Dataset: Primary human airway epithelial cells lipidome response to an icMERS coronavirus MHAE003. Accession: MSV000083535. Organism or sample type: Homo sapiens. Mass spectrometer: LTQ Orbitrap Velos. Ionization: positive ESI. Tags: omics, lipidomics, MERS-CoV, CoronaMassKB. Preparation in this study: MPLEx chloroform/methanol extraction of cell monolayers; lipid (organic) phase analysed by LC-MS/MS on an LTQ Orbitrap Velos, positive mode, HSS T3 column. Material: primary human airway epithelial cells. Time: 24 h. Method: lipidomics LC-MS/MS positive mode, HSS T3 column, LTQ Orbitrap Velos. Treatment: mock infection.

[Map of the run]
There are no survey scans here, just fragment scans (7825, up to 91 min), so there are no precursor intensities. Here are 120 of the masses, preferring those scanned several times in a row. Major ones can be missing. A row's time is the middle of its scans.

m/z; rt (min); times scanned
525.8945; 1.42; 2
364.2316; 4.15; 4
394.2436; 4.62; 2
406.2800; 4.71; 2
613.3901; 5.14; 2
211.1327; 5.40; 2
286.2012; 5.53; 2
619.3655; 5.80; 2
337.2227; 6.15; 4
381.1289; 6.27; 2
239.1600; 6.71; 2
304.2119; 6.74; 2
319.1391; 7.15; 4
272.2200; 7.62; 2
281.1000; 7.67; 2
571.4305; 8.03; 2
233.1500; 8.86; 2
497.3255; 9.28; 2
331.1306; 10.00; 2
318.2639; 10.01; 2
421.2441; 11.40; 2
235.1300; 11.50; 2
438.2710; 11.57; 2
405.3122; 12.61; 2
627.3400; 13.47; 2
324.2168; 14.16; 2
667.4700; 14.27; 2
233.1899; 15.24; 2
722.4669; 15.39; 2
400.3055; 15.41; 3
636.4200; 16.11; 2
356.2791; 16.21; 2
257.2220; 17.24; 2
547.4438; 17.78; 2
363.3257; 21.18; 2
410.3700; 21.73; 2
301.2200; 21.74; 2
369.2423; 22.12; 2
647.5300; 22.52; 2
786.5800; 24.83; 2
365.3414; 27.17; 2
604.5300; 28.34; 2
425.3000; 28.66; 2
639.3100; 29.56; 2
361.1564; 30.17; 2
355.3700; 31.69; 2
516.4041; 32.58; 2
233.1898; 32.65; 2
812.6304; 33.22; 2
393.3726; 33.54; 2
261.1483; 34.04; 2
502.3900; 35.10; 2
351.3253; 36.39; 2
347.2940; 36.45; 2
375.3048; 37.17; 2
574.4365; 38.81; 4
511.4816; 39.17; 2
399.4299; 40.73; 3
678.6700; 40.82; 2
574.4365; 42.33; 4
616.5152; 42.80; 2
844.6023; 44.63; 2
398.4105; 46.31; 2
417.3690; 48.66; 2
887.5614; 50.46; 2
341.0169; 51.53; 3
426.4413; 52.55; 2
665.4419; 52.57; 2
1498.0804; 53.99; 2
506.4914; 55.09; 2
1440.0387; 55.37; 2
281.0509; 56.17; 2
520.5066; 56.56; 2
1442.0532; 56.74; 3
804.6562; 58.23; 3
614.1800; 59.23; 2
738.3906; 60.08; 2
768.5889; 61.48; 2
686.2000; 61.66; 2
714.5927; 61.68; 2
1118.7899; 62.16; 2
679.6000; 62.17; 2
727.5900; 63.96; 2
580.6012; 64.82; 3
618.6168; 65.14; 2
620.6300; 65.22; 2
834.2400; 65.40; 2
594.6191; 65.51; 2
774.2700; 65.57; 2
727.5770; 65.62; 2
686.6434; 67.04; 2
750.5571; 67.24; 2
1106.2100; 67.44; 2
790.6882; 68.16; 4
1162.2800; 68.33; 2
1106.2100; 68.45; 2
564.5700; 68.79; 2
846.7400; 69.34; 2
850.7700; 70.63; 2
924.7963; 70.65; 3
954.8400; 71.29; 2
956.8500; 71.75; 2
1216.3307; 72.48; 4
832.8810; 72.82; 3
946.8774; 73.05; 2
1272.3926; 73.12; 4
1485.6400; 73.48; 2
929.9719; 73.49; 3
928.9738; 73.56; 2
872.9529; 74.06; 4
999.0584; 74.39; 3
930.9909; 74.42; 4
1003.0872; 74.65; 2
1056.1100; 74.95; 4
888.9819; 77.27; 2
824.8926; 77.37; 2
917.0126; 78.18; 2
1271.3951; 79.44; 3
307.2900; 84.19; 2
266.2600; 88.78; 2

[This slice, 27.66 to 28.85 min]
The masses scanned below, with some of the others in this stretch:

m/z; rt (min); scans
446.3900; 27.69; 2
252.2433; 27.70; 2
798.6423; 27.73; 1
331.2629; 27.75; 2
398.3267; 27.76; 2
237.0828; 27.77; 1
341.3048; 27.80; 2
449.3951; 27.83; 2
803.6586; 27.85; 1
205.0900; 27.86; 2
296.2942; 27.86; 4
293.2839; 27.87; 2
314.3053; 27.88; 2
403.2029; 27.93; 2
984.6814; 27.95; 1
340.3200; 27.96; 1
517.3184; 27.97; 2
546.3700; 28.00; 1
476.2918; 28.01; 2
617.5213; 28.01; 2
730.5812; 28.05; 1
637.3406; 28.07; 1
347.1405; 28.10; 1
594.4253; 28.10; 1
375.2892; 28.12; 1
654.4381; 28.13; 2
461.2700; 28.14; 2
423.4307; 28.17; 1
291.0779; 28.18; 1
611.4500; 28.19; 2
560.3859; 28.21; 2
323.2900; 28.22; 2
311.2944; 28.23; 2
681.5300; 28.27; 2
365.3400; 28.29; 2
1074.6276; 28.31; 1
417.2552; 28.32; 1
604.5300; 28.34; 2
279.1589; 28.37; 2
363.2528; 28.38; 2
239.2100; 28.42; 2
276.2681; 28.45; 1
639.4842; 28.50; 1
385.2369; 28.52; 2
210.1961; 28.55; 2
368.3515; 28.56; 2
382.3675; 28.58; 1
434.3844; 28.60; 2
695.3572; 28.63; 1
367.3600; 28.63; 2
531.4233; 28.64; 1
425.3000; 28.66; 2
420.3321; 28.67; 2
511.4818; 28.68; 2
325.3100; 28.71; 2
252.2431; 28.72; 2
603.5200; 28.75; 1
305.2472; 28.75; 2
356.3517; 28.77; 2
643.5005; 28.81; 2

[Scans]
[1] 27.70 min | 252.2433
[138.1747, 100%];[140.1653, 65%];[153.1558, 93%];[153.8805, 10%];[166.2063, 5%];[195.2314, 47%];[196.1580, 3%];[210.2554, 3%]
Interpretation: Ion formula C15H30N3+; adduct and structure open. A better scan would help confirm this. Much of the strong signal is not assigned to this ion.

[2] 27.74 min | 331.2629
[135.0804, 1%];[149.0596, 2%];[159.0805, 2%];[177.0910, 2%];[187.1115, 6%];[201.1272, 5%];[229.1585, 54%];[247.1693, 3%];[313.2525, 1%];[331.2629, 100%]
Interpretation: Ion formula C22H35O2+; adduct and structure open.
Peak formulas, by exact mass:
  331.2629: precursor
  247.1693: C16H23O2+
  229.1585: C16H21O+
  201.1272: C14H17O+
  187.1115: C13H15O+
  177.0910: C11H13O2+
  159.0805: C11H11O+

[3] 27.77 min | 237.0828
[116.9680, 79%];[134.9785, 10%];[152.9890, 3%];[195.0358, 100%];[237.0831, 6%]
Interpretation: Likely inorganic or metal-containing ion.

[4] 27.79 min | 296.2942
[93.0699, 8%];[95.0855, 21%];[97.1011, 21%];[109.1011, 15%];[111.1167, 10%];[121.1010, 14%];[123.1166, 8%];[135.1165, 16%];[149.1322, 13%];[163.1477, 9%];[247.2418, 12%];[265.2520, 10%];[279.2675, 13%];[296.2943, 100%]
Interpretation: Ion formula C19H38NO+; adduct and structure open.
Peak formulas, by exact mass:
  296.2943: precursor
  279.2675: C19H35O+
  265.2520: C18H33O+
  247.2418: C18H31+
  149.1322: C11H17+
  135.1165: C10H15+
  123.1166: C9H15+
  121.1010: C9H13+
  111.1167: C8H15+
  109.1011: C8H13+
  97.1011: C7H13+
  95.0855: C7H11+
  93.0699: C7H9+

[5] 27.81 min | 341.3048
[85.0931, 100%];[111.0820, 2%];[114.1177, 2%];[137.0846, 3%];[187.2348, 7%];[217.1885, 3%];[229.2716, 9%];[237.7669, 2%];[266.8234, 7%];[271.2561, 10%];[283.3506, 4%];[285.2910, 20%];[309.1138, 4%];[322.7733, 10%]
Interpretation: Ion formula C21H41O3+; adduct and structure open. A better scan would help confirm this. Much of the strong signal is not assigned to this ion.

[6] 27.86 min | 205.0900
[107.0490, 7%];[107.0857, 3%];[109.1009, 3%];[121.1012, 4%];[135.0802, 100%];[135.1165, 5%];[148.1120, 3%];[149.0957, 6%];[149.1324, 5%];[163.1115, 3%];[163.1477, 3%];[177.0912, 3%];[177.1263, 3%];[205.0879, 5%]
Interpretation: Tentative formulas, best first: C9H17O3S+ 0.09. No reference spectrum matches.

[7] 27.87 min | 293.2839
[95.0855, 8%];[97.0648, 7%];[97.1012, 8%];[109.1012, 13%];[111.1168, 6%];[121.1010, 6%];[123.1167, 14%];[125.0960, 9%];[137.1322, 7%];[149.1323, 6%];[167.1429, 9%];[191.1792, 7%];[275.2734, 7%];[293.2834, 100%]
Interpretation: Ion formula C20H37O+; adduct and structure open.
Peak formulas, by exact mass:
  293.2834: precursor
  275.2734: C20H35+
  191.1792: C14H23+
  167.1429: C11H19O+
  149.1323: C11H17+
  137.1322: C10H17+
  125.0960: C8H13O+
  123.1167: C9H15+
  121.1010: C9H13+
  111.1168: C8H15+
  109.1012: C8H13+
  97.1012: C7H13+
  97.0648: C6H9O+
  95.0855: C7H11+

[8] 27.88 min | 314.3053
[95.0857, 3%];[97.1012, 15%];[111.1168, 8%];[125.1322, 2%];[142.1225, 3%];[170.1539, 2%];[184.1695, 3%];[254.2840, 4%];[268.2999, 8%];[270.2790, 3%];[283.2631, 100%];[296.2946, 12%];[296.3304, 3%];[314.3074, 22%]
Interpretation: C19H40NO2+; most likely C19H39NO2 as [M+H]+. No structure assigned.
Peak formulas, by exact mass:
  314.3074: precursor
  296.2946: C19H38NO+
  283.2631: C18H35O2+
  268.2999: C18H38N+
  111.1168: C8H15+
  97.1012: C7H13+

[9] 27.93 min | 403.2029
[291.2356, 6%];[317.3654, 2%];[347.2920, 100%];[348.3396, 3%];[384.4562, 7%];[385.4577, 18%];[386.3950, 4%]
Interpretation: Ion formula probably C23H32O4P+. A better scan would help confirm this. Much of the strong signal is not assigned to this ion.

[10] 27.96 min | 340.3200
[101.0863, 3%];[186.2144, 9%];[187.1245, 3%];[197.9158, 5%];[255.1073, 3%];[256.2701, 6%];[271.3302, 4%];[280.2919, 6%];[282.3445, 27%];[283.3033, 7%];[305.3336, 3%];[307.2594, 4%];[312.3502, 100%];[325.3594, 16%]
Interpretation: Ion formula probably C21H42NO2+.

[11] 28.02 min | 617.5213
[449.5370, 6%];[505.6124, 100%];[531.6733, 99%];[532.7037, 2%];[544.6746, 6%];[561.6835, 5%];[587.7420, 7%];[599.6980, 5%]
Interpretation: Likely inorganic or metal-containing ion. A better scan would help confirm this.

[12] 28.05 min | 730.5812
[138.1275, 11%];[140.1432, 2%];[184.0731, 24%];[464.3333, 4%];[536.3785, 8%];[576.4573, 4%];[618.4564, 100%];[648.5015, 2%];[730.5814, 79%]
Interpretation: Tentative formulas, best first: C41H80NO9+ 0.56. If right, neutral C41H79NO9, [M+H]+. Under C41H80NO9+: peaks explained: 618.4564 C33H64NO9+, 536.3785 C27H54NO9+, 138.1275 C9H16N+. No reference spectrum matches.

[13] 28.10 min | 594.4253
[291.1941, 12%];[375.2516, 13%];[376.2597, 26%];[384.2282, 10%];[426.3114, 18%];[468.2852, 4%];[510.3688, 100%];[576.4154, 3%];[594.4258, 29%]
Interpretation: Tentative formulas, best first: C34H61NO5P+ 0.43; C36H56N3O4+ 0.09. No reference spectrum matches.

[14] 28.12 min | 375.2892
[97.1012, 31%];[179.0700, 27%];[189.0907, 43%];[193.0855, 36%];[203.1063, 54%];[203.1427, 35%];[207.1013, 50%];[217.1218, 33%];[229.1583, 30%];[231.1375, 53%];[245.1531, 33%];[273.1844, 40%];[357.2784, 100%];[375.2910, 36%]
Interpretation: Ion formula C24H39O3+; adduct and structure open.
Peak formulas, by exact mass:
  375.2910: precursor
  357.2784: C24H37O2+
  273.1844: C18H25O2+
  245.1531: C16H21O2+
  231.1375: C15H19O2+
  229.1583: C16H21O+
  217.1218: C14H17O2+
  207.1013: C12H15O3+
  203.1427: C14H19O+
  203.1063: C13H15O2+
  193.0855: C11H13O3+
  189.0907: C12H13O2+
  179.0700: C10H11O3+
  97.1012: C7H13+

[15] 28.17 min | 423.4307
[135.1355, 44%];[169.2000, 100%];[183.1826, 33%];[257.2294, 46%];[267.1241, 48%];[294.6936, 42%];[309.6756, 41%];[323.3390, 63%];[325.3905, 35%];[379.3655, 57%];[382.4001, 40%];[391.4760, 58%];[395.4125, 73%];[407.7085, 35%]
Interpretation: Ion formula probably C27H55N2O+. A better scan would help confirm this.

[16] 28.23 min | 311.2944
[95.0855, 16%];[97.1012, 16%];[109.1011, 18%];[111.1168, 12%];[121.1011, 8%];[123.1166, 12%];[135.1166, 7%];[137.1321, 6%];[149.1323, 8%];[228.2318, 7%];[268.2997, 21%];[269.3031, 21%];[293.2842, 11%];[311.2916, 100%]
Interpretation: Mass differences fit H2O to 293.2842. Small ions: 137.1321 C10H17+, 123.1166 C9H15+, 111.1168 C8H15+, 109.1011 C8H13+, 97.1012 C7H13+, 95.0855 C7H11+. No formula scored well. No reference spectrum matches.

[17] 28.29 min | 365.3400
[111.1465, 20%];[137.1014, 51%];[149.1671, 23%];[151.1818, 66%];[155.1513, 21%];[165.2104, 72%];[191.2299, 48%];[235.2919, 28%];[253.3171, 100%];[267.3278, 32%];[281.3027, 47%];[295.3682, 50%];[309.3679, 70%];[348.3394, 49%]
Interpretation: Ion formula C24H45O2+; adduct and structure open. A better scan would help confirm this. Much of the strong signal is not assigned to this ion.

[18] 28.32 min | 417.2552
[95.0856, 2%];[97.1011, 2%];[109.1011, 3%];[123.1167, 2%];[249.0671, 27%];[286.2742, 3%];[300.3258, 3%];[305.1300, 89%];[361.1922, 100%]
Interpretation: C25H38O3P+; most likely C25H37O3P as [M+H]+. No structure assigned.
Peak formulas, by exact mass:
  361.1922: C21H30O3P+
  305.1300: C17H22O3P+
  249.0671: C13H14O3P+
Possible structures for C25H37O3P [M+H]+ (probability):
  8% CC(C)(C)c1ccc(OP(C)(=O)Oc2ccc(C(C)(C)C)cc2C(C)(C)C)cc1 (in silico)
  5% Cc1ccc(OP(O)Oc2ccc(C(C)(C)C)cc2C(C)(C)C)c(C(C)(C)C)c1
  4% Cc1cc(C(C)(C)C)ccc1OP(O)Oc1ccc(C(C)(C)C)cc1C(C)(C)C
  83% something else

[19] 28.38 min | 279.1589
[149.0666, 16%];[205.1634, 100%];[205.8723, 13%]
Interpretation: Ion formula C16H23O4+; adduct and structure open. A better scan would help confirm this. Much of the strong signal is not assigned to this ion.

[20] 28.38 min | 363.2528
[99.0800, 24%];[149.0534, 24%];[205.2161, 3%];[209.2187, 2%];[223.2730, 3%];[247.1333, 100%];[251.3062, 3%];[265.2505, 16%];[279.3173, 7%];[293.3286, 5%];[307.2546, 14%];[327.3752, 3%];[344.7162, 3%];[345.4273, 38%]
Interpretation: Ion formula probably C22H35O4+.
Peak formulas, by exact mass:
  265.2505: C18H33O+
  247.1333: C15H19O3+
  99.0800: C6H11O+

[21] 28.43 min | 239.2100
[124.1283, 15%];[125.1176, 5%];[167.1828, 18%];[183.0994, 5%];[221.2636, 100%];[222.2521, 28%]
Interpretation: Ion formula C14H27N2O+; adduct and structure open. A better scan would help confirm this. Much of the strong signal is not assigned to this ion.

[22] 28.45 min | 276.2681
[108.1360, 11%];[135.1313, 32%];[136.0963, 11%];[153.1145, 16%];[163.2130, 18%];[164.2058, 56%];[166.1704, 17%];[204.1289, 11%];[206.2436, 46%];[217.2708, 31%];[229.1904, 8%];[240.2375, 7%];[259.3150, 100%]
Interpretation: Ion formula probably C19H34N+. A better scan would help confirm this.

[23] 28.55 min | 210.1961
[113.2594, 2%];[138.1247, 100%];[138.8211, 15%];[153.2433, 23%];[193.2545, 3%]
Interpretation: Ion formula C12H24N3+; adduct and structure open. A better scan would help confirm this. Much of the strong signal is not assigned to this ion.

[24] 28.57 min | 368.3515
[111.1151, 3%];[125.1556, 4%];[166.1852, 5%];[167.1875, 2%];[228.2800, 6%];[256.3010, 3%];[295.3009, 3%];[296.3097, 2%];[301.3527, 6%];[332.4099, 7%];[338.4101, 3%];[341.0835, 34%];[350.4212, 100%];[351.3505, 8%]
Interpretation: Ion formula probably C23H46NO2+. Much of the strong signal is not assigned to this ion.

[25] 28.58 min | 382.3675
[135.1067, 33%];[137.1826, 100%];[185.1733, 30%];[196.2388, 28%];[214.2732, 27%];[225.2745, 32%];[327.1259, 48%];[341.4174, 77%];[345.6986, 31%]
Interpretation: Ion formula probably C24H48NO2+. Much of the strong signal is not assigned to this ion.

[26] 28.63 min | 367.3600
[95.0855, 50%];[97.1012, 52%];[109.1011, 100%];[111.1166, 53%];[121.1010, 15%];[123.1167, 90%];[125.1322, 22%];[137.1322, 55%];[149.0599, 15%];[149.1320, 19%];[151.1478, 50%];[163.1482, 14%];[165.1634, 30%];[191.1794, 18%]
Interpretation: Small ions: 165.1634 C12H21+, 163.1482 C12H19+, 151.1478 C11H19+, 149.1320 C11H17+, 137.1322 C10H17+, 125.1322 C9H17+, 123.1167 C9H15+, 121.1010 C9H13+, 111.1166 C8H15+, 109.1011 C8H13+, 97.1012 C7H13+, 95.0855 C7H11+. No formula scored well. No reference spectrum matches.

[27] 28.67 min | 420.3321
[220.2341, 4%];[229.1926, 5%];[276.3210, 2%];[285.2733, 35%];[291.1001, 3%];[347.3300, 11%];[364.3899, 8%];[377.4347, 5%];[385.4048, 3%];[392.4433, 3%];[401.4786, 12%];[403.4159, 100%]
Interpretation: Ion formula probably C22H46NO6+. A better scan would help confirm this.

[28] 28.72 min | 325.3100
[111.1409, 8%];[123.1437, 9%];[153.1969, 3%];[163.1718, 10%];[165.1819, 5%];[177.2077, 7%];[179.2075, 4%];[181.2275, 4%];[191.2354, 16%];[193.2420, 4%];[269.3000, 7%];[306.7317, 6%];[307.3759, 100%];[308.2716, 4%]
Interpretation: Ion formula C21H41O2+; adduct and structure open. A better scan would help confirm this. Much of the strong signal is not assigned to this ion.

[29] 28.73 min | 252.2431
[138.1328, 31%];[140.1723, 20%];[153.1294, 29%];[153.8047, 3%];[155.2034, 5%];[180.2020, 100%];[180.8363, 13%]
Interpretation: Ion formula C15H30N3+; adduct and structure open. A better scan would help confirm this. Much of the strong signal is not assigned to this ion.

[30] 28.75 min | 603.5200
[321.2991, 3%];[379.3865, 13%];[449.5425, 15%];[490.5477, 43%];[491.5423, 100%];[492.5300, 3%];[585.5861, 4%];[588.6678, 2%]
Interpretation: Likely inorganic or metal-containing ion. A better scan would help confirm this.

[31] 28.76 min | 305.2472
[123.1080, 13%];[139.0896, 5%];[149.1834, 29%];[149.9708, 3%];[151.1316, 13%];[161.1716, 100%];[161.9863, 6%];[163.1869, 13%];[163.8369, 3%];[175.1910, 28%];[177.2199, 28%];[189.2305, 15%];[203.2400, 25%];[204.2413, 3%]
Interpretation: Ion formula C20H33O2+; adduct and structure open. A better scan would help confirm this. Much of the strong signal is not assigned to this ion.

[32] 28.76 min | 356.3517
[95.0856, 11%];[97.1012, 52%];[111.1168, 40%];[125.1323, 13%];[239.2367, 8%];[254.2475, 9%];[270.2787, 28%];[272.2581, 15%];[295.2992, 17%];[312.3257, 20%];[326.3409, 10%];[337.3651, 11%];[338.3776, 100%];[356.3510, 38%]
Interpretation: Ion formula probably C22H46NO2+. A better scan would help confirm this.
Peak formulas, by exact mass:
  356.3510: precursor
  326.3409: C21H44NO+
  312.3257: C20H42NO+
  295.2992: C20H39O+
  272.2581: C16H34NO2+
  270.2787: C17H36NO+
  254.2475: C16H32NO+
  239.2367: C16H31O+
  125.1323: C9H17+
  111.1168: C8H15+
  97.1012: C7H13+
  95.0856: C7H11+

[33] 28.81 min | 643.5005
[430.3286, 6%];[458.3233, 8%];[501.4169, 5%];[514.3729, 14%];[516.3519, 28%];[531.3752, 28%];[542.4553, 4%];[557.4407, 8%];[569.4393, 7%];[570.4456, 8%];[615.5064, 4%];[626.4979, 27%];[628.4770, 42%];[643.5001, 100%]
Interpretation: Likely inorganic or metal-containing ion. A better scan would help confirm this.

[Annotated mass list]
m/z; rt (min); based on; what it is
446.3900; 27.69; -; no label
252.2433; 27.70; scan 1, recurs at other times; probably C15H30N3+ (the spectrum may be mixed) (perhaps background, or a peak's tail)
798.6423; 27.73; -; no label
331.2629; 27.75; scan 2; C22H35O2+
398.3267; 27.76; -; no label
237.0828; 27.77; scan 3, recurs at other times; probably an inorganic or metal-containing ion (perhaps background, or a peak's tail)
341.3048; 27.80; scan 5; probably C21H41O3+ (the spectrum may be mixed)
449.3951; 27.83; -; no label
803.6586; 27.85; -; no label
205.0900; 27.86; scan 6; no label
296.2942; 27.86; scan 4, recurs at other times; C19H38NO+ (perhaps background, or a peak's tail)
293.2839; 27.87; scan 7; C20H37O+
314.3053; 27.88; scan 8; probably C19H39NO2 [M+H]+
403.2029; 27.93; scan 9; tentatively C23H32O4P+ (the spectrum may be mixed)
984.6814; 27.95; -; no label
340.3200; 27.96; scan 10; tentatively C21H42NO2+
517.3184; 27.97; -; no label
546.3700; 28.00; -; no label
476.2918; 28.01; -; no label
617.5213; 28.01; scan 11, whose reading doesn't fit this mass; no label
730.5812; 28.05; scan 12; no label
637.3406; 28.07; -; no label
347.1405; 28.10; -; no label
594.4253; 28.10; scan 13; no label
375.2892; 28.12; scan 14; C24H39O3+
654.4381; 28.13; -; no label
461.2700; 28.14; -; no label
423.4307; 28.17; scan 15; tentatively C27H55N2O+
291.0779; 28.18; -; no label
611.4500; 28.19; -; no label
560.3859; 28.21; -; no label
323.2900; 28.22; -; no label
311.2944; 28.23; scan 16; no label
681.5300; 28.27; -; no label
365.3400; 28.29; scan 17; probably C24H45O2+ (the spectrum may be mixed)
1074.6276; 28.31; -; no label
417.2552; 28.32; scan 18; probably C25H37O3P [M+H]+
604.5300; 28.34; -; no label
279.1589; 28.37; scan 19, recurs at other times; probably C16H23O4+ (the spectrum may be mixed) (perhaps background, or a peak's tail)
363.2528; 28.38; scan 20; tentatively C22H35O4+
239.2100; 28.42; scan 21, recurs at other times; probably C14H27N2O+ (the spectrum may be mixed) (perhaps background, or a peak's tail)
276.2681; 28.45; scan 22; tentatively C19H34N+
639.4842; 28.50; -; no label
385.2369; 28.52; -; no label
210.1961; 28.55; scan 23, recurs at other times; probably C12H24N3+ (the spectrum may be mixed) (perhaps background, or a peak's tail)
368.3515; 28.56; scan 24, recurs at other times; tentatively C23H46NO2+ (the spectrum may be mixed) (perhaps background, or a peak's tail)
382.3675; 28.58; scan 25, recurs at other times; tentatively C24H48NO2+ (the spectrum may be mixed) (perhaps background, or a peak's tail)
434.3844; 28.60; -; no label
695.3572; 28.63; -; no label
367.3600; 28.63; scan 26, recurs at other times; no label (perhaps background, or a peak's tail)
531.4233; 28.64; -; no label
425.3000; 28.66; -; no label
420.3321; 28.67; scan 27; tentatively C22H46NO6+
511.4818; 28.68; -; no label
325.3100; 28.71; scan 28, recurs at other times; probably C21H41O2+ (the spectrum may be mixed) (perhaps background, or a peak's tail)
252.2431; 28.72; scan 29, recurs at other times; probably C15H30N3+ (the spectrum may be mixed) (perhaps background, or a peak's tail)
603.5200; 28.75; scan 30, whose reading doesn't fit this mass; no label
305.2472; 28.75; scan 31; probably C20H33O2+ (the spectrum may be mixed)
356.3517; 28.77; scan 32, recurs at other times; tentatively C22H46NO2+ (perhaps background, or a peak's tail)
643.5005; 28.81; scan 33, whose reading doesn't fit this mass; no label